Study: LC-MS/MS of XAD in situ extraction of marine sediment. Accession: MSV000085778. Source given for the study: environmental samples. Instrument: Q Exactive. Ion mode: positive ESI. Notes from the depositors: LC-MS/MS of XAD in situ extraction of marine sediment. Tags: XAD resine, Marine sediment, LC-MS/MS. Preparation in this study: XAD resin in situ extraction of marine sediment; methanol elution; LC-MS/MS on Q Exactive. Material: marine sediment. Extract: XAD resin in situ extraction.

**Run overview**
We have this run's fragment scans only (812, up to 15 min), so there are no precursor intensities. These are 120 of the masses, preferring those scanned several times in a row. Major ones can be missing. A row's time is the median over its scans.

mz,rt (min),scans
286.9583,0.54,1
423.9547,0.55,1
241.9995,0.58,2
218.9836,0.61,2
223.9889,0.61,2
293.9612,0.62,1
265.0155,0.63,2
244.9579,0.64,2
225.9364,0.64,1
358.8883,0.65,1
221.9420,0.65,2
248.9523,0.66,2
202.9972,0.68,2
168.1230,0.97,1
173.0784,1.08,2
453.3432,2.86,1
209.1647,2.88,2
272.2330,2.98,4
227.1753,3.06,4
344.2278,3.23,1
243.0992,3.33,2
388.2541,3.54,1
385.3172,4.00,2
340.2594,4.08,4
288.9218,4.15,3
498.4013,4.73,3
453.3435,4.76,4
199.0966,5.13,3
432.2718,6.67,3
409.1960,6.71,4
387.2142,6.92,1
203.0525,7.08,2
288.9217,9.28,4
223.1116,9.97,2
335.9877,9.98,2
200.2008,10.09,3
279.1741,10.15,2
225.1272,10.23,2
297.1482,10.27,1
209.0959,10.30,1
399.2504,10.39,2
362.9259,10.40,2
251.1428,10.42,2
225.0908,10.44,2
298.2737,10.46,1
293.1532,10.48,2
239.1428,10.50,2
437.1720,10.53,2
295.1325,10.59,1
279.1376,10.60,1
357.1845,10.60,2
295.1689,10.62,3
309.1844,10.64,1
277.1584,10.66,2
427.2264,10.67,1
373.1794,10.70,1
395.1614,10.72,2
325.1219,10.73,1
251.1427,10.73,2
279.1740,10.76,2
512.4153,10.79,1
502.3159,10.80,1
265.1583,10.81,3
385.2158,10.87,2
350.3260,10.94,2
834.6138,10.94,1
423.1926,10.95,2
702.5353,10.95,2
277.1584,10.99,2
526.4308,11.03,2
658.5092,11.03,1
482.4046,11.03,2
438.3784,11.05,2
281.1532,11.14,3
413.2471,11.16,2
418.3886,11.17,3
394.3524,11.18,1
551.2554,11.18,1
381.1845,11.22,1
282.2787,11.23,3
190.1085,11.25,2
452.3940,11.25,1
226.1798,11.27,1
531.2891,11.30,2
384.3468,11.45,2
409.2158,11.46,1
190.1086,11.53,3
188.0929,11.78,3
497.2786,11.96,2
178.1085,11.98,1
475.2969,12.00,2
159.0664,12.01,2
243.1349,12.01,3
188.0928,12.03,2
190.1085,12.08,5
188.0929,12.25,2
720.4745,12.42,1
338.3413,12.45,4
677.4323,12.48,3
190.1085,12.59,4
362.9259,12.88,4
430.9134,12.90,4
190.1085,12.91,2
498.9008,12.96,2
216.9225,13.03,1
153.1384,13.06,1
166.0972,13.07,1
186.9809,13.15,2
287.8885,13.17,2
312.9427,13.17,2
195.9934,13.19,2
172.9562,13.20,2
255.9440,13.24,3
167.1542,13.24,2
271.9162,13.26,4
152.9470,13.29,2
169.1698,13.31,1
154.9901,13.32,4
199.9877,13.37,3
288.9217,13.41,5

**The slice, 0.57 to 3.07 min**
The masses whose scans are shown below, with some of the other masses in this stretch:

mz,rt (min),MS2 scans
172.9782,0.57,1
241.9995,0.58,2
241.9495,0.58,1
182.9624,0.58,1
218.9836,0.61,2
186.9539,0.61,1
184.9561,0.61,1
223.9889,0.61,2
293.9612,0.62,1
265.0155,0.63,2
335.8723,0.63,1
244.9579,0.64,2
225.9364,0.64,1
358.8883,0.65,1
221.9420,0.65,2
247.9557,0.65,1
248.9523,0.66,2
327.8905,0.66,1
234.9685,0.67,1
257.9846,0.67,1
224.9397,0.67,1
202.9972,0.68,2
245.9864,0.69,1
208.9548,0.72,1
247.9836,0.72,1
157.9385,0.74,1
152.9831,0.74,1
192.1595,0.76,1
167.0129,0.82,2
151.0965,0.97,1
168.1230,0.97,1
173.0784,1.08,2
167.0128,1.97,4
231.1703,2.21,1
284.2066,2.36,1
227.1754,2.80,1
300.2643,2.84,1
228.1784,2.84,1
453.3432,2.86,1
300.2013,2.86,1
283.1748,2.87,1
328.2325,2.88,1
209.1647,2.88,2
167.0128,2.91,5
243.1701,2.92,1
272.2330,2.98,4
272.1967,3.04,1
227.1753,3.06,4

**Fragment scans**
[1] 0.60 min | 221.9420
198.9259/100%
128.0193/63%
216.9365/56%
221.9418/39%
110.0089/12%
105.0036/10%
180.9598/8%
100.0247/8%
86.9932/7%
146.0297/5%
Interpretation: Reads as metal adduct ion. Confidence 0.58.

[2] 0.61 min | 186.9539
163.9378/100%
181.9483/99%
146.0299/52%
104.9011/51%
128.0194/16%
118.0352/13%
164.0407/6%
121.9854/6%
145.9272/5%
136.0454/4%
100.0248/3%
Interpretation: Reads as inorganic or metal-containing ion. Confidence 0.80.

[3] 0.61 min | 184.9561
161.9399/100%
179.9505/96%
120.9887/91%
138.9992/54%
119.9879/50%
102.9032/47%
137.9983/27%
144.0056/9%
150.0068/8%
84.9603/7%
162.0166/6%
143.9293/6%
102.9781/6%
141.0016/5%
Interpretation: Reads as inorganic or metal-containing ion. Confidence 0.80.

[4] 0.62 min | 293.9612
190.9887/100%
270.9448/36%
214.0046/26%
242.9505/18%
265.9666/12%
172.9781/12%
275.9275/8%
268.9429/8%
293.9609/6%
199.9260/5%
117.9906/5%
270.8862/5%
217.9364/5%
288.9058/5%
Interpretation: Reads as inorganic or metal-containing ion. A better scan would help confirm this. Confidence 0.78.

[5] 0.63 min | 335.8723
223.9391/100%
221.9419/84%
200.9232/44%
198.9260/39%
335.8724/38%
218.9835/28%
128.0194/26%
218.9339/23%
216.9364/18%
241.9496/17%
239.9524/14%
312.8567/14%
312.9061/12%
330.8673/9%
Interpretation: Reads as inorganic or metal-containing ion. Confidence 0.80.

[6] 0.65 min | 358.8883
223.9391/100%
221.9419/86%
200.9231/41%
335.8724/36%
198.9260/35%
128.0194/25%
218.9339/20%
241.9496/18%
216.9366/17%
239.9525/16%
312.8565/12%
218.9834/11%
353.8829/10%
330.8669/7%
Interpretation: Reads as inorganic or metal-containing ion. Confidence 0.80.

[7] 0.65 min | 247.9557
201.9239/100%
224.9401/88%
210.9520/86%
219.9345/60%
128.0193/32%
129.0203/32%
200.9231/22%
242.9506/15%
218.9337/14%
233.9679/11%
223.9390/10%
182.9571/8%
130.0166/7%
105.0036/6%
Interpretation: Reads as inorganic or metal-containing ion. Confidence 0.80.

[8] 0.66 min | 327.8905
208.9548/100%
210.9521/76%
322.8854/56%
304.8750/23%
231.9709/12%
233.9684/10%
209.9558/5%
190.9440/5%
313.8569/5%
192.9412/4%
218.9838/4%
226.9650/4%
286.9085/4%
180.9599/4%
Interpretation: Reads as inorganic or metal-containing ion. Confidence 0.80.

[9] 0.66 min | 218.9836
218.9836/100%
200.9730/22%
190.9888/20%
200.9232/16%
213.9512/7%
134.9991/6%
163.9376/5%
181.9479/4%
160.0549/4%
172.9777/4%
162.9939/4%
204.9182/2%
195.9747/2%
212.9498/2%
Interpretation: Tentative composition C7H4N2NaO3S+. The call may need more than this one scan. Confidence 0.68.
Peak assignments: 134.9991 C4H4N2NaS+ loss of C3O3 | 162.9939 C5H4N2NaOS+ loss of C2O2 | 190.9888 C6H4N2NaO2S+ loss of CO | 218.9836 precursor

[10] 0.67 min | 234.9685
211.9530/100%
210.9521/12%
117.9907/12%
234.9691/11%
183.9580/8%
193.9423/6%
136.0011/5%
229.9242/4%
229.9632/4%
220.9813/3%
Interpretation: Reads as inorganic or metal-containing ion. Confidence 0.80.

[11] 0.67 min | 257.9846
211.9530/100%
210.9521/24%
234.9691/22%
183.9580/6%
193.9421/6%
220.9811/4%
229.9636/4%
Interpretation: Reads as inorganic or metal-containing ion. Confidence 0.80.

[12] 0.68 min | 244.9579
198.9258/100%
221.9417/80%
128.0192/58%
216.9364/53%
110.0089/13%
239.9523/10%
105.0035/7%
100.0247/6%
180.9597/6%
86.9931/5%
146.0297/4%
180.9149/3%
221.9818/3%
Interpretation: Reads as inorganic or metal-containing ion. Confidence 0.80.

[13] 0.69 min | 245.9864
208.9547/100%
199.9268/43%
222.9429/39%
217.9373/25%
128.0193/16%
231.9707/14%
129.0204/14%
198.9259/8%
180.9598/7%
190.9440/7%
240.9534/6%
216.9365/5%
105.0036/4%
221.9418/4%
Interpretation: Reads as inorganic or metal-containing ion. Confidence 0.65.

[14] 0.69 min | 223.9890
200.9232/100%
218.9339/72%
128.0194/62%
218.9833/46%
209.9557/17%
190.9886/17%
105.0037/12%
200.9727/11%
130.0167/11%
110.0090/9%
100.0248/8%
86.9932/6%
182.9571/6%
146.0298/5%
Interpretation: Reads as inorganic or metal-containing ion. A better scan would help confirm this. Confidence 0.78.

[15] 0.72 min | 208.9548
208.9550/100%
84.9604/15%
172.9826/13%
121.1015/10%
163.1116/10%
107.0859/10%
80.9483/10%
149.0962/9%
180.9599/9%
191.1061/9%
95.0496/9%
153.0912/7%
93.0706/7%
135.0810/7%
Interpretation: Reads as inorganic or metal-containing ion. A better scan would help confirm this. Confidence 0.78.

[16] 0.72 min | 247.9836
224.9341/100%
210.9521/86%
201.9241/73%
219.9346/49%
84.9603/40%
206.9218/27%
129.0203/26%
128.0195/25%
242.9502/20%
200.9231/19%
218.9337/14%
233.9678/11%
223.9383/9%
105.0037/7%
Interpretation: Reads as inorganic or metal-containing ion. Confidence 0.65.

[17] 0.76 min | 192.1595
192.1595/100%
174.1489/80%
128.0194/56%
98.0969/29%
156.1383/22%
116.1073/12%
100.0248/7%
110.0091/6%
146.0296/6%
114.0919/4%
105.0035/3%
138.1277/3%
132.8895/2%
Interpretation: Likely Triisopropanolamine, CC(O)CN(CC(C)O)CC(C)O (C9H21NO3, [M+H]+). Confidence 0.71. Class: Organonitrogen compounds.
Structure candidates for C9H21NO3 [M+H]+, most likely first: Triisopropanolamine, CC(O)CN(CC(C)O)CC(C)O 0.71 | none of these 0.29
Peak assignments: 98.0969 C6H12N+ | 114.0919 C6H12NO+ | 116.1073 C6H14NO+ loss of C3H8O2 | 156.1383 C9H18NO+ loss of 2 H2O | 174.1489 C9H20NO2+ loss of H2O | 192.1595 precursor

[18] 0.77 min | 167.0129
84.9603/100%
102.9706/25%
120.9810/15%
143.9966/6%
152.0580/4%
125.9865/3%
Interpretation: Reads as inorganic or metal-containing ion. Confidence 0.80.

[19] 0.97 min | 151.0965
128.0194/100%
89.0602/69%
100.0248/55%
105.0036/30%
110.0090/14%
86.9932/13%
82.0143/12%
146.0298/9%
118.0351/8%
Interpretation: Composition C6H15O4+; not identified further. Some main peaks are unassigned, so the spectrum may be mixed.

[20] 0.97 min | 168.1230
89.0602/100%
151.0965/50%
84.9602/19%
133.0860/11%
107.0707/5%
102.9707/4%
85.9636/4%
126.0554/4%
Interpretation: Likely Triethylene glycol, OCCOCCOCCO (C6H14O4, [M+NH4]+). Confidence 0.81. Class: Organooxygen compounds.
Structure candidates for C6H14O4 [M+NH4]+, most likely first: Triethylene glycol, OCCOCCOCCO 0.81 | none of these 0.19
Peak assignments: 89.0602 C4H9O2+ | 107.0707 C4H11O3+ loss of C2H7NO | 133.0860 C6H13O3+ loss of H2O + NH3 | 151.0965 C6H15O4+ loss of NH3

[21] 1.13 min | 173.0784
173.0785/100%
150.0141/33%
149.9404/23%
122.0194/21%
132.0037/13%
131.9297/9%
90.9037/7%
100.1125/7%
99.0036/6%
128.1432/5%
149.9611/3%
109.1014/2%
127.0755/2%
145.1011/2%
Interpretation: Tentative composition C6H14NaO4+. The call may need more than this one scan.

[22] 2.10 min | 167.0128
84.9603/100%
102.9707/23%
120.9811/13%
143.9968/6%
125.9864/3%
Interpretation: Reads as inorganic or metal-containing ion. Confidence 0.80.

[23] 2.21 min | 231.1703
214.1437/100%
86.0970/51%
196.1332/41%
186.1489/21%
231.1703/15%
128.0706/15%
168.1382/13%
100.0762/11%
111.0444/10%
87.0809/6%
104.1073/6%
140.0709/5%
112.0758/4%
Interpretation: C11H23N2O3+; most likely C11H22N2O3 as [M+H]+. No structure assigned. Confidence 0.73. Class: Fatty Acyls.
Structure candidates for C11H22N2O3 [M+H]+, most likely first: NC(=O)CCCCC(=O)NCCCCCO (in silico) 0.14 | none of these 0.86
Peak assignments: 86.0970 C5H12N+ | 87.0809 C5H11O+ | 100.0762 C5H10NO+ | 104.1073 C5H14NO+ | 111.0444 C6H7O2+ | 128.0706 C6H10NO2+ | 168.1382 C10H18NO+ loss of CH5NO2 | 186.1489 C10H20NO2+ loss of CH3NO | 196.1332 C11H18NO2+ loss of H2O + NH3 | 214.1437 C11H20NO3+ loss of NH3 | 231.1703 precursor

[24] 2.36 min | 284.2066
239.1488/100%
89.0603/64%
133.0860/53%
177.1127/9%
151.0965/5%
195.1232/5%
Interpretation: Tentatively 3,6,9,12,15-Pentaoxaheptadecan-1-ol, CCOCCOCCOCCOCCOCCO (C12H26O6, [M+NH4]+). Confidence 0.55. Class: Organooxygen compounds.
Structure candidates for C12H26O6 [M+NH4]+, most likely first: 3,6,9,12,15-Pentaoxaheptadecan-1-ol, CCOCCOCCOCCOCCOCCO 0.55 | none of these 0.45
Peak assignments: 89.0603 C4H9O2+ | 133.0860 C6H13O3+ | 151.0965 C6H15O4+ | 195.1232 C8H19O5+ loss of C4H11NO | 239.1488 C10H23O6+ loss of C2H7N

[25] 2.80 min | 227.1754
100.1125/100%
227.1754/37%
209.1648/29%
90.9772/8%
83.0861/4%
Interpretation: Composition C12H23N2O2+; not identified further. Confidence 1.00.
Peak assignments: 83.0861 C6H11+ | 100.1125 C6H14N+ | 209.1648 C12H21N2O+ loss of H2O | 227.1754 precursor

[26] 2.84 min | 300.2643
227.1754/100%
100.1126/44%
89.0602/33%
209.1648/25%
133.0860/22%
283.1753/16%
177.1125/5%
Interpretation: By mass alone: 100.1126 C6H14N+, 89.0602 C4H9O2+. Possible markers: 89.0602 (polyethylene glycol unit).

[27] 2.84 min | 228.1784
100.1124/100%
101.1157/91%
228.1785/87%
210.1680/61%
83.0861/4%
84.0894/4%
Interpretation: Composition C12H23N2O2+; not identified further. The selected precursor is its M+1 isotope peak.

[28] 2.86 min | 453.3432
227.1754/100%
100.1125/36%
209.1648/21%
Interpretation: Composition C24H45N4O4+; not identified further. Confidence 0.91.
Peak assignments: 100.1125 C6H14N+ | 209.1648 C12H21N2O+ | 227.1754 C12H23N2O2+

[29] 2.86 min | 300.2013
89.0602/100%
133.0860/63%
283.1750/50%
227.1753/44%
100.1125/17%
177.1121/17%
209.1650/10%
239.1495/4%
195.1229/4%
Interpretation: Best structure, with high confidence: Hexaethylene glycol, OCCOCCOCCOCCOCCOCCO (C12H26O7, [M+NH4]+). Confidence 0.92. Class: Organooxygen compounds.
Structure candidates for C12H26O7 [M+NH4]+, most likely first: Hexaethylene glycol, OCCOCCOCCOCCOCCOCCO 0.92 | none of these 0.08
Peak assignments: 89.0602 C4H9O2+ | 133.0860 C6H13O3+ | 239.1495 C10H23O6+ loss of C2H7NO

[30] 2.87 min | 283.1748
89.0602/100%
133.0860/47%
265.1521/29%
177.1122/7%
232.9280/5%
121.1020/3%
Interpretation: Appears at about the same time as scan 29, and together they fit one molecule, C12H26O7, as [M+NH4]+ there and [M+H]+ here. Likely Hexaethylene glycol, OCCOCCOCCOCCOCCOCCO (C12H26O7, [M+H]+). Confidence 0.82. Class: Organooxygen compounds.
Structure candidates for C12H26O7 [M+H]+, most likely first: Hexaethylene glycol, OCCOCCOCCOCCOCCOCCO 0.82 | none of these 0.18
Peak assignments: 89.0602 C4H9O2+ | 133.0860 C6H13O3+ | 177.1122 C8H17O4+

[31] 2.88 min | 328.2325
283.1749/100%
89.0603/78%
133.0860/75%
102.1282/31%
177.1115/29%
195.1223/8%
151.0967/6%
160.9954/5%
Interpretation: Tentative composition C14H34NO7+. Confidence 0.90. Class: Organooxygen compounds.
Peak assignments: 89.0603 C4H9O2+ | 133.0860 C6H13O3+ | 151.0967 C6H15O4+

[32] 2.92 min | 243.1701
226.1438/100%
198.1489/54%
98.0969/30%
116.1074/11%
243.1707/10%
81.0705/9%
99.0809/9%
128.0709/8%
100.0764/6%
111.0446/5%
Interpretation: Composition C12H23N2O3+; not identified further. Confidence 1.00.
Structure candidates for C12H22N2O3 [M+H]+, most likely first: NC(=O)CCCCC(=O)NCCCCCC=O (in silico) 0.11 | none of these 0.89
Peak assignments: 81.0705 C6H9+ | 98.0969 C6H12N+ | 99.0809 C6H11O+ | 100.0764 C5H10NO+ | 111.0446 C6H7O2+ | 116.1074 C6H14NO+ | 128.0709 C6H10NO2+ | 198.1489 C11H20NO2+ loss of CH3NO | 226.1438 C12H20NO3+ loss of NH3 | 243.1707 precursor

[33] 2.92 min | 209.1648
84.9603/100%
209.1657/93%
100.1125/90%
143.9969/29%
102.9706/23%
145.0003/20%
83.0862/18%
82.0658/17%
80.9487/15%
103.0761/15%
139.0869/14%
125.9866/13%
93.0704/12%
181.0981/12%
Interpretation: Composition C12H21N2O+; not identified further. A better scan would help confirm this.

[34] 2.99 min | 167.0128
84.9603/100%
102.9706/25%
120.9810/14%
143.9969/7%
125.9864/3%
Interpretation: Reads as inorganic or metal-containing ion. Confidence 0.80.

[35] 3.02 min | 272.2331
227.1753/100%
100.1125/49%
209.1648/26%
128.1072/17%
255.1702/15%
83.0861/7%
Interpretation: Mass differences fit C2H7N to 227.1753. By mass alone: 128.1072 C7H14NO+, 100.1125 C6H14N+, 83.0861 C6H11+.

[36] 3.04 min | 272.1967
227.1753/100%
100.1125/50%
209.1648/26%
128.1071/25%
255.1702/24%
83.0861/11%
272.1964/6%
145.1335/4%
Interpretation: Tentative composition C13H26N3O3+. Confidence 0.87. Class: Carboxylic acids and derivatives.
Peak assignments: 83.0861 C6H11+ | 100.1125 C6H14N+ | 128.1071 C7H14NO+ | 145.1335 C7H17N2O+ | 209.1648 C12H21N2O+ loss of CH5NO2 | 227.1753 C12H23N2O2+ loss of CH3NO | 255.1702 C13H23N2O3+ loss of NH3 | 272.1964 precursor

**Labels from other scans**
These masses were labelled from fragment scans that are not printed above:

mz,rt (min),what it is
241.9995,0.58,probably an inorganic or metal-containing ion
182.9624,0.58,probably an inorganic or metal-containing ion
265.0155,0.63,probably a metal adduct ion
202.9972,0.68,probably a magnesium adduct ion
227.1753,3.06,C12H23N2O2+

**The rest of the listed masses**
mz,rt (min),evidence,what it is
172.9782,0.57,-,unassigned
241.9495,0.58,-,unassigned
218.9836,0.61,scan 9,tentatively C7H4N2NaO3S+
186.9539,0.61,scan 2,probably an inorganic or metal-containing ion
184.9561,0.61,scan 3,probably an inorganic or metal-containing ion
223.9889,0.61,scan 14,probably an inorganic or metal-containing ion
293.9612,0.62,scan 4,probably an inorganic or metal-containing ion
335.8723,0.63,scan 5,probably an inorganic or metal-containing ion
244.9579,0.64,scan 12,probably an inorganic or metal-containing ion
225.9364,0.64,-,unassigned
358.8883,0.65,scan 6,probably an inorganic or metal-containing ion
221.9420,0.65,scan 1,probably a metal adduct ion
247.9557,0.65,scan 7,probably an inorganic or metal-containing ion
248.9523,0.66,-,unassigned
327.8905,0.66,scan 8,probably an inorganic or metal-containing ion
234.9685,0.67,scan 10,probably an inorganic or metal-containing ion
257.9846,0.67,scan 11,probably an inorganic or metal-containing ion
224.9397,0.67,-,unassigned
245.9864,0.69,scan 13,probably an inorganic or metal-containing ion
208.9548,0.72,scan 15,probably an inorganic or metal-containing ion
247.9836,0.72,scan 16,probably an inorganic or metal-containing ion
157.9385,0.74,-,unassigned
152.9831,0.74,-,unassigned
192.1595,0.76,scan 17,"likely Triisopropanolamine, C9H21NO3 [M+H]+, usually a lab contaminant"
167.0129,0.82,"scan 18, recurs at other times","probably an inorganic or metal-containing ion (perhaps background, or a peak's tail)"
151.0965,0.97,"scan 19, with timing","probably [M+H]+ of the molecule that gives 168.1230 (likely Triethylene glycol), usually a lab contaminant"
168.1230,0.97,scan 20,"likely Triethylene glycol, C6H14O4 [M+NH4]+, usually a lab contaminant"
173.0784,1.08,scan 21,tentatively C6H14NaO4+
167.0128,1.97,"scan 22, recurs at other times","probably an inorganic or metal-containing ion (perhaps background, or a peak's tail)"
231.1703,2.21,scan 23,probably C11H22N2O3 [M+H]+
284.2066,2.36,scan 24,"tentatively 3,6,9,12,15-Pentaoxaheptadecan-1-ol, C12H26O6 [M+NH4]+, usually a lab contaminant"
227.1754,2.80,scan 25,C12H23N2O2+
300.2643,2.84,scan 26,unassigned
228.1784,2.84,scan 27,perhaps an isotope peak of C12H23N2O2+
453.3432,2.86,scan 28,C24H45N4O4+
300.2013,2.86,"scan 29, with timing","probably [M+NH4]+ of the molecule that gives 283.1748 (likely Hexaethylene glycol), usually a lab contaminant"
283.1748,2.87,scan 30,"likely Hexaethylene glycol, C12H26O7 [M+H]+, usually a lab contaminant"
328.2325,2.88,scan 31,tentatively C14H34NO7+
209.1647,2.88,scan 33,probably C12H21N2O+
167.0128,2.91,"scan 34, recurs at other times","probably an inorganic or metal-containing ion (perhaps background, or a peak's tail)"
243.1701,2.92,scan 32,C12H23N2O3+
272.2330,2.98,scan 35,unassigned
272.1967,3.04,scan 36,tentatively C13H26N3O3+

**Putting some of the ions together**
- At 0.97 min, 2 masses probably come from one molecule, likely Triethylene glycol (C6H14O4), usually a lab contaminant: 168.1230 [M+NH4]+ and 151.0965 [M+H]+.
- At 2.87 min, 2 masses probably come from one molecule, likely Hexaethylene glycol (C12H26O7), usually a lab contaminant: 283.1748 [M+H]+ and 300.2013 [M+NH4]+.